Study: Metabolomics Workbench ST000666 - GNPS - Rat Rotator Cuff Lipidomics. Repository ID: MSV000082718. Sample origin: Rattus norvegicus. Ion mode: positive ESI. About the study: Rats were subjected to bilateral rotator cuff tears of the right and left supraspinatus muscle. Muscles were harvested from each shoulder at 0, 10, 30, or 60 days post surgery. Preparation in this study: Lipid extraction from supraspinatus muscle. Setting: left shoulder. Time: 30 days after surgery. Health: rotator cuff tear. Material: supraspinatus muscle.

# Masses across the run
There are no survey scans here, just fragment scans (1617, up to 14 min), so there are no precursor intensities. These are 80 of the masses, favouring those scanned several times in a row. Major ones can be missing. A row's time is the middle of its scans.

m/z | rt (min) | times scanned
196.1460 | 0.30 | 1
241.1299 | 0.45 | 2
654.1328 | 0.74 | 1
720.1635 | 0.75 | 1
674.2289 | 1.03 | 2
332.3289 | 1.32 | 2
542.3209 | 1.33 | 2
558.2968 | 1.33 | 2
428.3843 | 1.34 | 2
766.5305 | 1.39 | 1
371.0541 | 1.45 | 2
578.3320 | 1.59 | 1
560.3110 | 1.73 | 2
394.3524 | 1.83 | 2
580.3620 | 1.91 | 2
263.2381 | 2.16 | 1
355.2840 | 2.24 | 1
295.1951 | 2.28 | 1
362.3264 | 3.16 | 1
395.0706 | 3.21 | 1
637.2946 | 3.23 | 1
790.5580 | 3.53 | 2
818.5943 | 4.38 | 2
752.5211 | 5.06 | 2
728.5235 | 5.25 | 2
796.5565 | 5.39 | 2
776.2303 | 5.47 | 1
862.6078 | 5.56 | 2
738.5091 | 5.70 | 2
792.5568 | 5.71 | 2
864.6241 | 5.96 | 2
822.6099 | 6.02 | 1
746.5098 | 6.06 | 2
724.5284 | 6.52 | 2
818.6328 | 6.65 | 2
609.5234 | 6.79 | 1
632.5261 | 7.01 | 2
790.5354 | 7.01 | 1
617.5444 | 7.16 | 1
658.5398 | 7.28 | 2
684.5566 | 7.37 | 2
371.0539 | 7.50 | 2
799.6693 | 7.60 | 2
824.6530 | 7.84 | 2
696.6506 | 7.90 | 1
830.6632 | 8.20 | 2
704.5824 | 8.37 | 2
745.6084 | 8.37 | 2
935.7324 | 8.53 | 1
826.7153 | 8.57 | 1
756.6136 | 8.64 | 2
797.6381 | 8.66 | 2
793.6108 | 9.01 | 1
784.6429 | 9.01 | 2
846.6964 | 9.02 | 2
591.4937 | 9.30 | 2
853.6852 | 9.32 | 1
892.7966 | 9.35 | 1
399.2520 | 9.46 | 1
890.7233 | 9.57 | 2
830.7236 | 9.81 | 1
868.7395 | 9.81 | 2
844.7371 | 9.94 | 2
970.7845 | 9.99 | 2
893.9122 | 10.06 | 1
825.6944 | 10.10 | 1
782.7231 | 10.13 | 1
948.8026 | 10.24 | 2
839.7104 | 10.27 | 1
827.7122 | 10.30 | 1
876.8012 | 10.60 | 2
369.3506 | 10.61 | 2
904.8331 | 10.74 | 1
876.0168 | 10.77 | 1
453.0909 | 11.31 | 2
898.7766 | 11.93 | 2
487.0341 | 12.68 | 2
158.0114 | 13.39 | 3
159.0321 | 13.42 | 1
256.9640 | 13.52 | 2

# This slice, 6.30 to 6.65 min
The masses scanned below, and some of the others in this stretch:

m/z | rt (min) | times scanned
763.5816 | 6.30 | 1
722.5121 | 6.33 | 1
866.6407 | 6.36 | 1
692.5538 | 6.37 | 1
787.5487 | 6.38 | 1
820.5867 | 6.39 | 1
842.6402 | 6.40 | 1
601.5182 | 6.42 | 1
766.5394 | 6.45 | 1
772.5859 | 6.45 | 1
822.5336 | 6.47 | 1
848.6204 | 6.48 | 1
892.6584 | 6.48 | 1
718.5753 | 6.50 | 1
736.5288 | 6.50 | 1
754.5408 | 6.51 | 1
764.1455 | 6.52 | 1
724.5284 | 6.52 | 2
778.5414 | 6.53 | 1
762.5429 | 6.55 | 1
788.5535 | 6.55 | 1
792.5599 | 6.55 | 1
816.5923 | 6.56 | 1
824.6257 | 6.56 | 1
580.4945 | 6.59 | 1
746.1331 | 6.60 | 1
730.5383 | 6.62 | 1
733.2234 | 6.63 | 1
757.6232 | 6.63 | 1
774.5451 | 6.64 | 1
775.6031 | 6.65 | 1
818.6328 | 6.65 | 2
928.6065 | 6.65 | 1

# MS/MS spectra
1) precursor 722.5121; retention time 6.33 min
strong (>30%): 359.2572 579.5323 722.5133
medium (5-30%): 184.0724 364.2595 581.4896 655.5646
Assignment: The ion is C41H73NO7P+. Likely class: Glycerophospholipids.
Peak formulas, by exact mass: 184.0724 C5H15NO4P+; 359.2572 C23H35O3+; 364.2595 C18H39NO4P+; 579.5323 C37H71O4+; 722.5133 C41H73NO7P+ (precursor)

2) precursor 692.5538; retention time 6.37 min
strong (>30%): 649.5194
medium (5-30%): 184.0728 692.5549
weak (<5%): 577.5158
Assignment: Likely inorganic or metal-containing ion. This scan alone may not settle the call.

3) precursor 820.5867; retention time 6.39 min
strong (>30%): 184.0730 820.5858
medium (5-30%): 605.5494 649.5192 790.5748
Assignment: The ion is C47H83NO8P+. Likely class: Glycerophospholipids.
Peak formulas, by exact mass: 184.0730 C5H15NO4P+; 605.5494 C39H73O4+; 790.5748 C46H81NO7P+ (loss of CH2O); 820.5858 C47H83NO8P+ (precursor)

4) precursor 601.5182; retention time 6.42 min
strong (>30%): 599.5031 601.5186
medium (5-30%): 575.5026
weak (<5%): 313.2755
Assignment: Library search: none. Tentative formulas, best first: C39H69O4+ 0.85. Top candidate: [M+H]+ of C39H68O4. If C39H69O4+: assigned ions: 575.5026 C37H67O4+, 313.2755 C19H37O3+.

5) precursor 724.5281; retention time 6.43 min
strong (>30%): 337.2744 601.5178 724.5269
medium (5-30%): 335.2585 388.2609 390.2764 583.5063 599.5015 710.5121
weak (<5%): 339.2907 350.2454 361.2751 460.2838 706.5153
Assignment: C41H75NO7P+; most likely C41H74NO7P as [M+H]+. No structure assigned. Likely class: Glycerophospholipids.
Peak formulas, by exact mass: 335.2585 C21H35O3+; 337.2744 C21H37O3+; 339.2907 C21H39O3+; 350.2454 C17H37NO4P+; 361.2751 C23H37O3+; 388.2609 C20H39NO4P+; 390.2764 C20H41NO4P+; 460.2838 C23H43NO6P+; 583.5063 C39H67O3+; 599.5015 C39H67O4+; 601.5178 C39H69O4+; 706.5153 C41H73NO6P+ (loss of H2O); 710.5121 C40H73NO7P+ (loss of CH2); 724.5269 C41H75NO7P+ (precursor)

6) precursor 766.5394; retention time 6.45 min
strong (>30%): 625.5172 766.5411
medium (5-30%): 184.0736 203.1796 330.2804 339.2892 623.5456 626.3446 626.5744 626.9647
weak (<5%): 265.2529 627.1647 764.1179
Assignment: The ion is C43H77NO8P+.

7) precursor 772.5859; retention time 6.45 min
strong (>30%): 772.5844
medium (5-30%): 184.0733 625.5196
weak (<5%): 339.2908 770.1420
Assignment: Best ion formula, uncertain: C43H83NO8P+. Likely class: Glycerophospholipids. This scan alone may not settle the call.
Peak formulas, by exact mass: 184.0733 C5H15NO4P+; 339.2908 C21H39O3+; 772.5844 C43H83NO8P+ (precursor)

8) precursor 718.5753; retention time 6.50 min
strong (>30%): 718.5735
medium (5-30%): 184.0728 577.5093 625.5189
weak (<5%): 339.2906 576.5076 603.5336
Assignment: Level 3: PC O-32:1 | C40H80NO7P | [M+H]+. Sum composition; the individual chains are not resolved.
Peak formulas, by exact mass: 184.0728 C5H15NO4P+; 339.2906 C21H39O3+; 603.5336 C39H71O4+; 625.5189 C34H74O7P+ (loss of C6H7N); 718.5735 C40H81NO7P+ (precursor)

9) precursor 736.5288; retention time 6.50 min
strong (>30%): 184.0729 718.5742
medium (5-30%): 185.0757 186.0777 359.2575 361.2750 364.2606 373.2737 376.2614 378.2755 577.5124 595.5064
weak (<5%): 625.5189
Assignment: Best ion formula, uncertain: C42H75NO7P+.

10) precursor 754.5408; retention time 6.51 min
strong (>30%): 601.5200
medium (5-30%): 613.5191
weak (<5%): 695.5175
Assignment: The ion is C42H77NO8P+. Likely class: Glycerophospholipids.
Peak formulas, by exact mass: 601.5200 C39H69O4+; 613.5191 C40H69O4+

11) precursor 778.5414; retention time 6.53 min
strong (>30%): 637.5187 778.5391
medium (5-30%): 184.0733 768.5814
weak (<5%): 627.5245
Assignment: The ion is C44H77NO8P+. Likely class: Glycerophospholipids.
Peak formulas, by exact mass: 184.0733 C5H15NO4P+; 637.5187 C42H69O4+; 778.5391 C44H77NO8P+ (precursor)

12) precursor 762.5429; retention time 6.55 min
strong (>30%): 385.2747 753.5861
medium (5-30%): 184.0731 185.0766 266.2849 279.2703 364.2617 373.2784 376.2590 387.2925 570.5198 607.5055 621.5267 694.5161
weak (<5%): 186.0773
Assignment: Comes out with scan 8, and together they fit one molecule, C40H80NO7P, as [M+H]+ there and [M+2Na-H]+ here. Going by this scan only: The ion is C44H77NO7P+. Likely class: Glycerophospholipids.
Peak formulas, by exact mass: 184.0731 C5H15NO4P+; 266.2849 C18H36N+; 376.2590 C19H39NO4P+; 385.2747 C25H37O3+; 387.2925 C28H37N+•; 621.5267 C42H69O3+; 694.5161 C40H73NO6P+ (loss of C4H4O)

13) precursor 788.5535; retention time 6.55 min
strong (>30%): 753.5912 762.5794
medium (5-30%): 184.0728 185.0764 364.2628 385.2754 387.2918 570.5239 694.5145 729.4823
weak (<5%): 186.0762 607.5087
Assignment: Best ion formula, uncertain: C44H80NNaO7P+. This ion alone may not settle the call.

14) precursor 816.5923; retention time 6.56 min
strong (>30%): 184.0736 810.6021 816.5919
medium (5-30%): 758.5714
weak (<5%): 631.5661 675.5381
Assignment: Lipid: PC O-40:8 (C48H82NO7P, [M+H]+). Only the total of carbons and double bonds is known.
Peak formulas, by exact mass: 184.0736 C5H15NO4P+; 631.5661 C41H75O4+; 675.5381 C45H71O4+; 816.5919 C48H83NO7P+ (precursor)

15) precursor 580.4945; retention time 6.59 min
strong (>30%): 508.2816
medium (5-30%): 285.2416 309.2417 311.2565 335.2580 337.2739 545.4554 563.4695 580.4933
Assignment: The ion is C35H66NO5+. Some main peaks are unassigned, so the spectrum may be mixed.

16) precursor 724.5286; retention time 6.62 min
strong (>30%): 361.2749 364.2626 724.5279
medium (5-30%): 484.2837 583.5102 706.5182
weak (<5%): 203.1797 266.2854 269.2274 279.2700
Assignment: Tentatively the lipid PE O-36:5 (C41H74NO7P, [M+H]+).
Peak formulas, by exact mass: 203.1797 C15H23+; 266.2854 C18H36N+; 269.2274 C20H29+; 279.2700 C19H35O+; 361.2749 C23H37O3+; 484.2837 C25H43NO6P+; 583.5102 C39H67O3+; 706.5182 C41H73NO6P+ (loss of H2O); 724.5279 C41H75NO7P+ (precursor)

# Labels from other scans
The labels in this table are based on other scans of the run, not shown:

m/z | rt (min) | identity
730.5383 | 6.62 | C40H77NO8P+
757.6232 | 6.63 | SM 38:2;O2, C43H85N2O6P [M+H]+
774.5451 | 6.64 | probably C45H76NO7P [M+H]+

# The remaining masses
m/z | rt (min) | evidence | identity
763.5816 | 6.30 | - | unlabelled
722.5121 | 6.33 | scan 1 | C41H73NO7P+
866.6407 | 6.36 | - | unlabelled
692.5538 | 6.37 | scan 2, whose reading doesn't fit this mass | unlabelled
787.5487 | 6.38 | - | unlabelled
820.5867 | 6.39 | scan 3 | C47H83NO8P+
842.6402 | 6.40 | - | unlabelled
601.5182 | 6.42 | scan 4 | unlabelled
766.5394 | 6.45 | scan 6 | probably C43H77NO8P+
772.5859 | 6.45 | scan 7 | tentatively C43H83NO8P+
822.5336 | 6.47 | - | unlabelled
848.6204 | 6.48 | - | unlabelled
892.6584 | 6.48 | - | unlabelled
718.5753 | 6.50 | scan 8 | PC O-32:1, C40H80NO7P [M+H]+
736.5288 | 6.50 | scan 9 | tentatively C42H75NO7P+
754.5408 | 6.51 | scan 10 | C42H77NO8P+
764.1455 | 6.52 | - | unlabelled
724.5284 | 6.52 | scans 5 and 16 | tentatively PE O-36:5, C41H74NO7P [M+H]+
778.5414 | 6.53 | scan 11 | C44H77NO8P+
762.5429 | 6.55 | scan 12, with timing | C44H77NO7P+, though it may just be [M+2Na-H]+ of the molecule that gives 718.5753 (PC O-32:1)
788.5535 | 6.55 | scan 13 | tentatively C44H80NNaO7P+
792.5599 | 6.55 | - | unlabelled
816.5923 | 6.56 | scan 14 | PC O-40:8, C48H82NO7P [M+H]+
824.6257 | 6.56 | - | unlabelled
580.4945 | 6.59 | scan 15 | probably C35H66NO5+ (the spectrum may be mixed)
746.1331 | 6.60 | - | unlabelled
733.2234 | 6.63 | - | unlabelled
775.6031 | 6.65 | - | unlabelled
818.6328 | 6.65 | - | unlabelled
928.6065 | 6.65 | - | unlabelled